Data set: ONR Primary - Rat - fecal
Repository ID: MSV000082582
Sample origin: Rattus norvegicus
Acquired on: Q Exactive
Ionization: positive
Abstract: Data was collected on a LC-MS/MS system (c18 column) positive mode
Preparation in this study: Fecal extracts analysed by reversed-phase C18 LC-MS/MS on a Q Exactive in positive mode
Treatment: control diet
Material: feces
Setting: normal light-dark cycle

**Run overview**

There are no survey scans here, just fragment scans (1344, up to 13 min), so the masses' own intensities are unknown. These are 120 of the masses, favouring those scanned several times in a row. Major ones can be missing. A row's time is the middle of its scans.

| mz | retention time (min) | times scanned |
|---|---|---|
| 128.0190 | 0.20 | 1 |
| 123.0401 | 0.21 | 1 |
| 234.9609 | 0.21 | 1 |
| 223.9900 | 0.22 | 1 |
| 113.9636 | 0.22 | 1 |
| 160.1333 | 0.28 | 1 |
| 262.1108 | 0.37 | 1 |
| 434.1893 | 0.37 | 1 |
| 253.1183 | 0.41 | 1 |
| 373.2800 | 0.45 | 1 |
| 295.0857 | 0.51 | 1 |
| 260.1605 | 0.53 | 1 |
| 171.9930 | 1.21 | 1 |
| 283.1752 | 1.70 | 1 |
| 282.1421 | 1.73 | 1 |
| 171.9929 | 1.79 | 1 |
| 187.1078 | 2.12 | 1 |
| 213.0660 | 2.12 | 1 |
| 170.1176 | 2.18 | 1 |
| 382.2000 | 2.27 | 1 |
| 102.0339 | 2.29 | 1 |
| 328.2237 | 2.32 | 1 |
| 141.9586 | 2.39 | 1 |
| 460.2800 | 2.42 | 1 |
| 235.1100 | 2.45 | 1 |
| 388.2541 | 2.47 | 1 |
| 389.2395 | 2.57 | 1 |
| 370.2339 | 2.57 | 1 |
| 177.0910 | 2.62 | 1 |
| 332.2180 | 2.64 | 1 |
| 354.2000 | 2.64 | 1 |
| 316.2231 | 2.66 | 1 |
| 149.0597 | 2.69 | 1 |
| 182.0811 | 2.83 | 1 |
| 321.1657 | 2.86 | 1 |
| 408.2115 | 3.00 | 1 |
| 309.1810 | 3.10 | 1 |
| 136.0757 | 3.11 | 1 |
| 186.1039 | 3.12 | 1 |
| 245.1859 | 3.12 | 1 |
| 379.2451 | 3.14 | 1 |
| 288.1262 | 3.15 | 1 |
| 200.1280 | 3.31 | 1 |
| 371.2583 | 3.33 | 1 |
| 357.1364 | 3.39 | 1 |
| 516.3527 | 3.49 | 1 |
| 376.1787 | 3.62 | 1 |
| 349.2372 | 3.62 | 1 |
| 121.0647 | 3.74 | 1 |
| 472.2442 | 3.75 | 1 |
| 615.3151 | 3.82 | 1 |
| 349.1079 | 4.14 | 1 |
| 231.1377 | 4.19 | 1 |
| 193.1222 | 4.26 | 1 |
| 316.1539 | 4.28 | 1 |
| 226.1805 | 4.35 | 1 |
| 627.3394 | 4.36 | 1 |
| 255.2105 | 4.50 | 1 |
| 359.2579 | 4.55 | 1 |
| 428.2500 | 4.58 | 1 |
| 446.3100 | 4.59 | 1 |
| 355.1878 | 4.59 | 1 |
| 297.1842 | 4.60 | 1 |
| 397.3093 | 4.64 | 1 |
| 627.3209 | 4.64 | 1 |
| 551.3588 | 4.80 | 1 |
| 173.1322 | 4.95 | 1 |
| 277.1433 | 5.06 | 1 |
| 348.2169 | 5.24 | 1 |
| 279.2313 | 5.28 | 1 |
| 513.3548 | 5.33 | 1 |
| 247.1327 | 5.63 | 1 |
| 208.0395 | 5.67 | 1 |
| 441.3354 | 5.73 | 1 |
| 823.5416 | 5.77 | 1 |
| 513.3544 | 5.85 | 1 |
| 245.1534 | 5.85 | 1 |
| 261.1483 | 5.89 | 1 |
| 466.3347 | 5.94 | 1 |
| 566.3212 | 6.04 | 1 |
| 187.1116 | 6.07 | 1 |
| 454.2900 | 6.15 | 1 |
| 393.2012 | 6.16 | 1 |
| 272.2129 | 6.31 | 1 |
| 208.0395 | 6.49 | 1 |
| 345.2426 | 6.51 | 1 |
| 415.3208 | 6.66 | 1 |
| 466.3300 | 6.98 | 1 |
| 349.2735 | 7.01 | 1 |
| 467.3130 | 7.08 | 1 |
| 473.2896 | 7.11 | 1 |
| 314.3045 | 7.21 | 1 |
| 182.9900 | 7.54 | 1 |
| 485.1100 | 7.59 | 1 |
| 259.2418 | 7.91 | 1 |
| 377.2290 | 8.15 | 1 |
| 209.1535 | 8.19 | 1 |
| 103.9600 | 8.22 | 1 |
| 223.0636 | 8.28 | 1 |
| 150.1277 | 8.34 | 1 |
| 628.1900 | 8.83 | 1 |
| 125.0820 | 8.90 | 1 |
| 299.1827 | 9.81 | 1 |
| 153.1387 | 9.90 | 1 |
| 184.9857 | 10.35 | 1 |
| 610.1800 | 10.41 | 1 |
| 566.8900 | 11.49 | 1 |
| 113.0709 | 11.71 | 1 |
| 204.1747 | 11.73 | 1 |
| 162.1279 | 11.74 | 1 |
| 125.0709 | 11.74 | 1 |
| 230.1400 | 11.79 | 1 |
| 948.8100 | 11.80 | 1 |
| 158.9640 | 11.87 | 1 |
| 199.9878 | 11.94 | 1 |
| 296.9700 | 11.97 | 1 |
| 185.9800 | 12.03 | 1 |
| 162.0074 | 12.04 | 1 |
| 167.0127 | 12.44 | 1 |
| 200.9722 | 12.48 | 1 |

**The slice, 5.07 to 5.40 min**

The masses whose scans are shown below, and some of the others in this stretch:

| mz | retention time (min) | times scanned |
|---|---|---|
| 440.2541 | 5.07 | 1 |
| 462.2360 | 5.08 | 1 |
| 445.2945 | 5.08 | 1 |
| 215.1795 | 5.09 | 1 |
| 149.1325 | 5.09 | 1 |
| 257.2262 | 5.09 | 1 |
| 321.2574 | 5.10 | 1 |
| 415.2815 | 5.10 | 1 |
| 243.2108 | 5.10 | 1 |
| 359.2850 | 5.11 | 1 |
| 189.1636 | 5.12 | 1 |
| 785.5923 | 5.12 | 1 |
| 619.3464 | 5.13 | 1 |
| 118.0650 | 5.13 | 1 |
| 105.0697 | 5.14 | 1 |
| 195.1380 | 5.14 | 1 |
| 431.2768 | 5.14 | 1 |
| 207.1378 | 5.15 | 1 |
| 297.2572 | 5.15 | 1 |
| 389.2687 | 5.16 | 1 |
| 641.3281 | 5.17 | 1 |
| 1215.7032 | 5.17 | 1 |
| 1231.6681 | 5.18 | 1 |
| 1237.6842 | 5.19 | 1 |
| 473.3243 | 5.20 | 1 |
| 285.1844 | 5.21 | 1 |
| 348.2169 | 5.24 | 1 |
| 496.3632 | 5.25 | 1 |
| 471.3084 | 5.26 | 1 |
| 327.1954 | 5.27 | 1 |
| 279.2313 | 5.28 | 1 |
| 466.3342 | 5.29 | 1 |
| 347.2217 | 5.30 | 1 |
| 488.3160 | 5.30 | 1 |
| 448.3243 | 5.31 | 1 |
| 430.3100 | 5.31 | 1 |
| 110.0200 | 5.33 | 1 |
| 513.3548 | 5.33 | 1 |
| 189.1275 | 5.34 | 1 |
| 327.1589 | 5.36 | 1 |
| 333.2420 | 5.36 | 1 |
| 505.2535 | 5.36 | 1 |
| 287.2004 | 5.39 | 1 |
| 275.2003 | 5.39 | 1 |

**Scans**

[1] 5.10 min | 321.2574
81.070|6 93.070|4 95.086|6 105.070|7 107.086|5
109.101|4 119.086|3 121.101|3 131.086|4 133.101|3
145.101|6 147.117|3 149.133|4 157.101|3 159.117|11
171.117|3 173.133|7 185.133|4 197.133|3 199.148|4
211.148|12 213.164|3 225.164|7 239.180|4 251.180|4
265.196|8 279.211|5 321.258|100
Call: Best ion formula, uncertain: C24H33+. This scan alone may not settle the call.
Peaks: 81.070 C6H9+; 93.070 C7H9+; 95.086 C7H11+; 105.070 C8H9+; 107.086 C8H11+; 109.101 C8H13+; 119.086 C9H11+; 121.101 C9H13+; 131.086 C10H11+; 133.101 C10H13+; 145.101 C11H13+; 147.117 C11H15+; 149.133 C11H17+; 157.101 C12H13+; 159.117 C12H15+; 171.117 C13H15+; 173.133 C13H17+; 185.133 C14H17+; 197.133 C15H17+; 199.148 C15H19+; 211.148 C16H19+; 213.164 C16H21+; 225.164 C17H21+ (loss of C7H12); 239.180 C18H23+ (loss of C6H10); 251.180 C19H23+ (loss of C5H10); 265.196 C20H25+ (loss of C4H8); 279.211 C21H27+ (loss of C3H6); 321.258 C24H33+ precursor
Structure candidates for C24H36O2 [M+H-2H2O]+, most likely first: 0.26 CC12CCC(O)CC1=CC(O)C1C2CCC2(C)C(C3=CCCC3)CCC12; 0.05 CC#CC(C)(O)C1CCC2C3CC=C4CC(O)CCC4(C)C3CCC21C; 0.05 CC12CCC(C3=CCCC3)CC1=CC(O)C1C2CCC2(C)C(O)CCC12; 0.03 C=CCC1(O)CC2C3CC=C4CC(O)CCC4(C)C3CCC2(C)C1=CC; 0.61 not listed

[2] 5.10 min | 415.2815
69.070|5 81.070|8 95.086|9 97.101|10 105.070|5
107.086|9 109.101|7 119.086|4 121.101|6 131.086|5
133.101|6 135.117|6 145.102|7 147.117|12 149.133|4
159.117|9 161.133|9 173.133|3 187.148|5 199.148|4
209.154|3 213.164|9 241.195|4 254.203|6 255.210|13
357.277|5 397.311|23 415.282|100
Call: Ion formula C24H40NaO4+; adduct and structure open. Likely class: Steroids and steroid derivatives.
Peaks: 69.070 C5H9+; 81.070 C6H9+; 95.086 C7H11+; 97.101 C7H13+; 105.070 C8H9+; 107.086 C8H11+; 109.101 C8H13+; 119.086 C9H11+; 121.101 C9H13+; 131.086 C10H11+; 133.101 C10H13+; 135.117 C10H15+; 145.102 C11H13+; 147.117 C11H15+; 149.133 C11H17+; 159.117 C12H15+; 161.133 C12H17+; 173.133 C13H17+; 187.148 C14H19+; 199.148 C15H19+; 209.154 C13H21O2+; 213.164 C16H21+; 241.195 C18H25+; 255.210 C19H27+; 357.277 C22H38NaO2+ (loss of C2H2O2); 415.282 C24H40NaO4+ precursor

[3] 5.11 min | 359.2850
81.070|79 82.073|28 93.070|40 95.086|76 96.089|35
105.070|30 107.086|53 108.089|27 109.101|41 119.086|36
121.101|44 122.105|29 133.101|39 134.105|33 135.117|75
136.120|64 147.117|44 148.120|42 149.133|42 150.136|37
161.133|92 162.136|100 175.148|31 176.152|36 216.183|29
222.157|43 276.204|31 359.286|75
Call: By mass alone: 149.133 C11H17+, 147.117 C11H15+, 135.117 C10H15+, 133.101 C10H13+, 121.101 C9H13+, 119.086 C9H11+, 109.101 C8H13+, 107.086 C8H11+, 105.070 C8H9+, 95.086 C7H11+, 93.070 C7H9+, 81.070 C6H9+. Formula: undetermined. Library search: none.

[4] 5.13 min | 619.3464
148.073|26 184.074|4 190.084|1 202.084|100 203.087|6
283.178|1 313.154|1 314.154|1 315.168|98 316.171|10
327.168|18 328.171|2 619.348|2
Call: [M+Na]+ of C33H48N4O6, probably Stercobilinogen, CCC1C(=O)NC(Cc2[nH]c(Cc3[nH]c(CC4NC(=O)C(C)C4CC)c(C)c3CCC(=O)O)c(CCC(=O)O)c2C)C1C.
Peaks: 148.073 C7H11NNaO+; 202.084 C10H13NNaO2+; 619.348 C33H48N4NaO6+ precursor
Structure candidates for C33H48N4O6 [M+Na]+, most likely first: 0.77 Stercobilinogen, CCC1C(=O)NC(Cc2[nH]c(Cc3[nH]c(CC4NC(=O)C(C)C4CC)c(C)c3CCC(=O)O)c(CCC(=O)O)c2C)C1C; 0.23 not listed

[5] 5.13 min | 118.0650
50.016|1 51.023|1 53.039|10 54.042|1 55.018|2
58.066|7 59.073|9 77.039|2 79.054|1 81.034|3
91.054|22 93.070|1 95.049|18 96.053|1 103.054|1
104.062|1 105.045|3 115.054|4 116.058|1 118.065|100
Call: Best ion formula, uncertain: C8H8N+.

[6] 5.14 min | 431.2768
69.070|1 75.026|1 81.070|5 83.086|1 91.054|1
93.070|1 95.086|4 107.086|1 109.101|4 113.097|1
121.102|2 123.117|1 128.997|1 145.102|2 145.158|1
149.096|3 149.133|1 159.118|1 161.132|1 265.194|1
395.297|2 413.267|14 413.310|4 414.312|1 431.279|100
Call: C24H40NaO5+; most likely C24H40O5 as [M+Na]+. No structure assigned.
Peaks: 69.070 C5H9+; 81.070 C6H9+; 83.086 C6H11+; 91.054 C7H7+; 93.070 C7H9+; 95.086 C7H11+; 107.086 C8H11+; 109.101 C8H13+; 113.097 C7H13O+; 121.102 C9H13+; 123.117 C9H15+; 145.102 C11H13+; 145.158 C9H21O+; 149.096 C10H13O+; 149.133 C11H17+; 161.132 C12H17+; 413.267 C24H38NaO4+ (loss of H2O); 431.279 C24H40NaO5+ precursor
Structure candidates for C24H40O5 [M+Na]+, most likely first: 0.13 CCCCC1(C(O)C=CC2C(O)CC(=O)C2CCCCCCC(=O)OC)CCC1; 0.11 Muricholic acid, CC(CCC(=O)O)C1CCC2C3C(O)C(O)C4CC(O)CCC4(C)C3CCC12C; 0.10 CCCCCC(O)C=CC1C(CCCCCCC(=O)O)=C(C(=O)C(C)C)CC1O; 0.07 CCCCCC(O)C=CC1C(CCCCCCC(=O)O)=C(C(=O)CCC)CC1O; 0.07 3beta,5alpha,6beta-Trihydroxycholan-24-oic Acid, CC(CCC(=O)O)C1CCC2C3CC(O)C4(O)CC(O)CCC4(C)C3CCC12C; 0.52 not listed

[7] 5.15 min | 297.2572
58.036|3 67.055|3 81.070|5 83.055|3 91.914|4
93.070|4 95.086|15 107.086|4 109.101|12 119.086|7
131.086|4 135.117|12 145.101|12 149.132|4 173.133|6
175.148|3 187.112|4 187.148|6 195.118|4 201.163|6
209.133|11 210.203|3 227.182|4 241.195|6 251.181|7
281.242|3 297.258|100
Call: Best ion formula, uncertain: C22H33+.
Peaks: 67.055 C5H7+; 81.070 C6H9+; 93.070 C7H9+; 95.086 C7H11+; 107.086 C8H11+; 109.101 C8H13+; 119.086 C9H11+; 131.086 C10H11+; 135.117 C10H15+; 145.101 C11H13+; 149.132 C11H17+; 173.133 C13H17+; 175.148 C13H19+; 187.148 C14H19+; 201.163 C15H21+ (loss of C7H12); 241.195 C18H25+ (loss of C4H8); 297.258 C22H33+ precursor

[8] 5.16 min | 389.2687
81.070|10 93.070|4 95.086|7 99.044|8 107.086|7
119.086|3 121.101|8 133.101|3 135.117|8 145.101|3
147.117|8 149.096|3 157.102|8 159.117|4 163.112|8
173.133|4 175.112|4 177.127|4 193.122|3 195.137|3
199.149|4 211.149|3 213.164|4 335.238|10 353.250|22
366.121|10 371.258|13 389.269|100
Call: C24H37O4+; most likely C24H36O4 as [M+H]+. No structure assigned. Likely class: Steroids and steroid derivatives.
Peaks: 81.070 C6H9+; 93.070 C7H9+; 95.086 C7H11+; 99.044 C5H7O2+; 107.086 C8H11+; 119.086 C9H11+; 121.101 C9H13+; 133.101 C10H13+; 135.117 C10H15+; 145.101 C11H13+; 147.117 C11H15+; 149.096 C10H13O+; 157.102 C12H13+; 159.117 C12H15+; 163.112 C11H15O+; 173.133 C13H17+; 175.112 C12H15O+; 177.127 C12H17O+; 193.122 C12H17O2+; 199.149 C15H19+; 211.149 C16H19+; 213.164 C16H21+; 335.238 C24H31O+ (loss of 3 H2O); 353.250 C24H33O2+ (loss of 2 H2O); 371.258 C24H35O3+ (loss of H2O); 389.269 C24H37O4+ precursor
Structure candidates for C24H36O4 [M+H]+, most likely first: 0.18 3beta-Hydroxy-7-oxochol-5-en-24-oic Acid, CC(CCC(=O)O)C1CCC2C3C(=O)C=C4CC(O)CCC4(C)C3CCC12C; 0.15 3,6-Diketocholanic acid, CC(CCC(=O)O)C1CCC2C3CC(=O)C4CC(=O)CCC4(C)C3CCC12C; 0.04 CC(CCC(=O)O)C1CCC2C3CCC4CC(=O)C(=O)CC4(C)C3CCC12C; 0.63 not listed

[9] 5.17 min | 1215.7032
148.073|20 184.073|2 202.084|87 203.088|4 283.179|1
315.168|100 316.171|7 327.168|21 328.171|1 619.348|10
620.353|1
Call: Elutes with scan 4, and together they fit one molecule, C33H48N4O6, as [M+Na]+ there and [2M+Na]+ here. The ion is then C66H96N8NaO12+.
Peaks: 148.073 C7H11NNaO+

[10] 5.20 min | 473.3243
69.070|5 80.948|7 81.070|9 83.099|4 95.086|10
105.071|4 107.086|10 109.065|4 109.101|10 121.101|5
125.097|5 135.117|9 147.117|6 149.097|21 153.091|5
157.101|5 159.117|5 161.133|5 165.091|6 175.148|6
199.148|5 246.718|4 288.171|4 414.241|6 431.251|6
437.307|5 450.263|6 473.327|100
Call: Best ion formula, uncertain: C29H45O5+. This scan alone may not settle the call.
Peaks: 69.070 C5H9+; 81.070 C6H9+; 95.086 C7H11+; 105.071 C8H9+; 107.086 C8H11+; 109.065 C7H9O+; 109.101 C8H13+; 121.101 C9H13+; 125.097 C8H13O+; 135.117 C10H15+; 147.117 C11H15+; 149.097 C10H13O+; 153.091 C9H13O2+; 157.101 C12H13+; 159.117 C12H15+; 161.133 C12H17+; 165.091 C10H13O2+; 175.148 C13H19+; 199.148 C15H19+; 437.307 C29H41O3+ (loss of 2 H2O); 473.327 C29H45O5+ precursor

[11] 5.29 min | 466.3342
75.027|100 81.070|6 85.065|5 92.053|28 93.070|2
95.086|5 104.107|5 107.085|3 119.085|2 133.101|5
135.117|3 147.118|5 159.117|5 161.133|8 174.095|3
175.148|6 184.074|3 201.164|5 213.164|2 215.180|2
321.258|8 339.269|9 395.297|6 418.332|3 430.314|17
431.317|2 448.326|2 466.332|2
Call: [M+H]+ of C27H47NO3S; a weak lead is CSCCNC(=O)CCC(C)C1CCC2C3CCC4CC(O)CCC4(C)C3CC(O)C12C or something close to it. Likely class: Steroids and steroid derivatives.
Peaks: 75.027 C3H7S+; 81.070 C6H9+; 85.065 C5H9O+; 92.053 C3H10NS+; 95.086 C7H11+; 104.107 C5H14NO+; 133.101 C10H13+; 147.118 C11H15+; 159.117 C12H15+; 161.133 C12H17+; 175.148 C13H19+; 201.164 C15H21+; 321.258 C24H33+; 339.269 C24H35O+; 395.297 C24H43O2S+ (loss of C3H5NO); 430.314 C27H44NOS+ (loss of 2 H2O); 466.332 C27H48NO3S+ precursor
Structure candidates for C27H47NO3S [M+H]+, most likely first: 0.25 CSCCNC(=O)CCC(C)C1CCC2C3CCC4CC(O)CCC4(C)C3CC(O)C12C; 0.19 CSCCNC(=O)CCC(C)C1CCC2C3C(O)CC4CC(O)CCC4(C)C3CCC12C; 0.56 not listed

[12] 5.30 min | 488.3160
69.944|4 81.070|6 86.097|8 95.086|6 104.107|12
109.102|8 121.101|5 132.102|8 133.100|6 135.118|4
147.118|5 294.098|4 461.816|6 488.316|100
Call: Comes out with scan 11, and the two masses fit one molecule, C27H47NO3S, as [M+H]+ there and [M+Na]+ here. [M+Na]+ of C27H47NO3S; a weak lead is CSCCNC(=O)CCC(C)C1CCC2C3CCC4CC(O)CCC4(C)C3CC(O)C12C or something close to it. Likely class: Steroids and steroid derivatives. Another ion of the same compound would help confirm this.
Peaks: 81.070 C6H9+; 86.097 C5H12N+; 95.086 C7H11+; 104.107 C5H14NO+; 109.102 C8H13+; 121.101 C9H13+; 132.102 C6H14NO2+; 133.100 C10H13+; 135.118 C10H15+; 147.118 C11H15+; 488.316 C27H47NNaO3S+ precursor

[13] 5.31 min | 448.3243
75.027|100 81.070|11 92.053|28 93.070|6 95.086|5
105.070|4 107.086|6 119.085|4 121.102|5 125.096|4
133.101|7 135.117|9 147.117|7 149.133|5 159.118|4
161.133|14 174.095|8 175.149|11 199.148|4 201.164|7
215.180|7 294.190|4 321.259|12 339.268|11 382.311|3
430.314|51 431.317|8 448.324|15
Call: Appears at about the same time as scan 11, and the two masses fit one molecule, C27H47NO3S, as [M+H]+ there and [M+H-H2O]+ here. That would make the ion C27H46NO2S+.
Peaks: 75.027 C3H7S+; 81.070 C6H9+; 92.053 C3H10NS+; 93.070 C7H9+; 95.086 C7H11+; 105.070 C8H9+; 107.086 C8H11+; 119.085 C9H11+; 121.102 C9H13+; 125.096 C8H13O+; 133.101 C10H13+; 135.117 C10H15+; 147.117 C11H15+; 149.133 C11H17+; 159.118 C12H15+; 161.133 C12H17+; 174.095 C8H16NOS+; 175.149 C13H19+; 199.148 C15H19+; 201.164 C15H21+; 215.180 C16H23+; 321.259 C24H33+; 339.268 C24H35O+; 382.311 C26H40NO+; 430.314 C27H44NOS+ (loss of H2O); 448.324 C27H46NO2S+ precursor

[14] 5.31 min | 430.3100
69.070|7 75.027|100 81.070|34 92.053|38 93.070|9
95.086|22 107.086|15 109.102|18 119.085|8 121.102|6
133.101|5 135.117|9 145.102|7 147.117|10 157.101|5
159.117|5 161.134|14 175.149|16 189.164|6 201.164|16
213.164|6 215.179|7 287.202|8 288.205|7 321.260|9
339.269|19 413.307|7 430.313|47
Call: By mass alone: 159.117 C12H15+, 157.101 C12H13+, 147.117 C11H15+, 145.102 C11H13+, 135.117 C10H15+, 133.101 C10H13+, 121.102 C9H13+, 119.085 C9H11+, 109.102 C8H13+, 107.086 C8H11+, 95.086 C7H11+, 93.070 C7H9+, 81.070 C6H9+, 69.070 C5H9+. Formula: undetermined. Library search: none.

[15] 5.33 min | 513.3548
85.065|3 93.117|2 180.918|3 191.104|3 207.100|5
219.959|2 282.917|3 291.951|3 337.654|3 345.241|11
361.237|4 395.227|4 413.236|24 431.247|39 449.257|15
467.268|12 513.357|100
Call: Best ion formula, uncertain: C30H50NaO5+. This scan alone may not settle the call.

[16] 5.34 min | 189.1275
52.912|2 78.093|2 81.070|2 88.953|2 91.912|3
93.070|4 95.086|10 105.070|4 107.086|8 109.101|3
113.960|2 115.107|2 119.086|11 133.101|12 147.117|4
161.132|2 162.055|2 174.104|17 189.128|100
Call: Ion formula C13H17O+; adduct and structure open.
Peaks: 81.070 C6H9+; 93.070 C7H9+ (loss of C6H8O); 95.086 C7H11+ (loss of C6H6O); 105.070 C8H9+ (loss of C5H8O); 107.086 C8H11+ (loss of C5H6O); 109.101 C8H13+ (loss of C5H4O); 119.086 C9H11+ (loss of C4H6O); 133.101 C10H13+ (loss of C3H4O); 147.117 C11H15+ (loss of C2H2O); 161.132 C12H17+ (loss of CO); 174.104 C12H14O+•; 189.128 C13H17O+ precursor

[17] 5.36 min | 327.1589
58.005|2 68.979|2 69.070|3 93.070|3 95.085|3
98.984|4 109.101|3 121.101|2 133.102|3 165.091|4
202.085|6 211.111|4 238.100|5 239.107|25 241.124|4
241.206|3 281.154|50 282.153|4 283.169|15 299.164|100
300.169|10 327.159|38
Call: Ion formula C20H23O4+; adduct and structure open.
Peaks: 211.111 C15H15O+; 239.107 C16H15O2+ (loss of C4H8O2); 241.124 C16H17O2+ (loss of C4H6O2); 281.154 C19H21O2+ (loss of CH2O2); 283.169 C19H23O2+ (loss of CO2); 299.164 C19H23O3+ (loss of CO); 327.159 C20H23O4+ precursor

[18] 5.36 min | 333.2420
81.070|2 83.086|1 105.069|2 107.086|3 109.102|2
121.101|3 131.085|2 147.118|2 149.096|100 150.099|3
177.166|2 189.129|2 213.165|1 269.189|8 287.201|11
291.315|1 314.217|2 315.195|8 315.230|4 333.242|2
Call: Ion formula C21H33O3+; adduct and structure open.
Peaks: 149.096 C10H13O+; 269.189 C19H25O+; 287.201 C19H27O2+ (loss of C2H6O); 333.242 C21H33O3+ precursor

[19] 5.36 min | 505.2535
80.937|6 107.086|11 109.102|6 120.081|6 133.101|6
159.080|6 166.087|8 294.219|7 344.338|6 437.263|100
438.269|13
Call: By mass alone: 166.087 C9H12NO2+, 133.101 C10H13+, 120.081 C8H10N+, 109.102 C8H13+, 107.086 C8H11+. Formula: undetermined. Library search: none.

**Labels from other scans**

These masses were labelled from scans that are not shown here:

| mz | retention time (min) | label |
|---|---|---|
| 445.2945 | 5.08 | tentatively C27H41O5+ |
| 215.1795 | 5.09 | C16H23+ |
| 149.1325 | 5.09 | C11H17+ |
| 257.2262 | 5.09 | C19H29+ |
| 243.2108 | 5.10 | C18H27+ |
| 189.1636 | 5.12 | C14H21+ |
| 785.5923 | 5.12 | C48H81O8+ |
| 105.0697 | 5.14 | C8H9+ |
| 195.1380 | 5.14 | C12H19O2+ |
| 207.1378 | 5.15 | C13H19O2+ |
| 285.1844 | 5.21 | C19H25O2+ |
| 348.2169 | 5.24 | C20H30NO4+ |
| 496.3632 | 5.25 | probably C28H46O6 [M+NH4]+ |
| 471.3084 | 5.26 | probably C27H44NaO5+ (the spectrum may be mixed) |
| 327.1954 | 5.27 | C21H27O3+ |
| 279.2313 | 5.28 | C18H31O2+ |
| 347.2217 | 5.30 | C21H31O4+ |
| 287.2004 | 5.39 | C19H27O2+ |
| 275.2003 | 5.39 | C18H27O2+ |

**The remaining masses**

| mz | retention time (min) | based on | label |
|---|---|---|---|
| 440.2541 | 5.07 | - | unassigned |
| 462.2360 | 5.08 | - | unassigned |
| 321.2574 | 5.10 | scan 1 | tentatively C24H33+ |
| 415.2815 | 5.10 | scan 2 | C24H40NaO4+ |
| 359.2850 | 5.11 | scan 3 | unassigned |
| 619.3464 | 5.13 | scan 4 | likely Stercobilinogen, C33H48N4O6 [M+Na]+ |
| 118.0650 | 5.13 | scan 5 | tentatively C8H8N+ |
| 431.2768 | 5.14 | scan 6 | probably C24H40O5 [M+Na]+ |
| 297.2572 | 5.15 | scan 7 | tentatively C22H33+ |
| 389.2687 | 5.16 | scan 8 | probably C24H36O4 [M+H]+ |
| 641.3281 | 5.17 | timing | probably [M+2Na-H]+ of the molecule that gives 619.3464 (likely Stercobilinogen) |
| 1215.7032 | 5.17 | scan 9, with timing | probably [2M+Na]+ of the molecule that gives 619.3464 (likely Stercobilinogen) |
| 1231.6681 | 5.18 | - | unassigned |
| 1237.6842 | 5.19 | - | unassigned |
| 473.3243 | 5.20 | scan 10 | tentatively C29H45O5+ |
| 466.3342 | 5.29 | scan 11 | tentatively CSCCNC(=O)CCC(C)C1CCC2C3CCC4CC(O)CCC4(C)C3CC(O)C12C or an isomer, C27H47NO3S [M+H]+ |
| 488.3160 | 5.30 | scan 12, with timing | probably [M+Na]+ of the molecule that gives 466.3342 (C27H47NO3S) |
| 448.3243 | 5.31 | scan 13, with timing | probably [M+H-H2O]+ of the molecule that gives 466.3342 (C27H47NO3S) |
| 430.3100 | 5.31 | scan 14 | unassigned |
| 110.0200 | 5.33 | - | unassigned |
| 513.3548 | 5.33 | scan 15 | tentatively C30H50NaO5+ |
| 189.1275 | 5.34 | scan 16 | C13H17O+ |
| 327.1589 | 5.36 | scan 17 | C20H23O4+ |
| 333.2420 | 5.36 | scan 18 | C21H33O3+ |
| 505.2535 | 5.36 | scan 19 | unassigned |

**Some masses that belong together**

- At 5.13 min, 3 masses probably come from one molecule, likely Stercobilinogen (C33H48N4O6): 619.3464 [M+Na]+, 641.3281 [M+2Na-H]+ and 1215.7032 [2M+Na]+.
- At 5.29 min, 3 masses probably come from one molecule, tentatively CSCCNC(=O)CCC(C)C1CCC2C3CCC4CC(O)CCC4(C)C3CC(O)C12C or an isomer (C27H47NO3S): 466.3342 [M+H]+, 488.3160 [M+Na]+ and 448.3243 [M+H-H2O]+.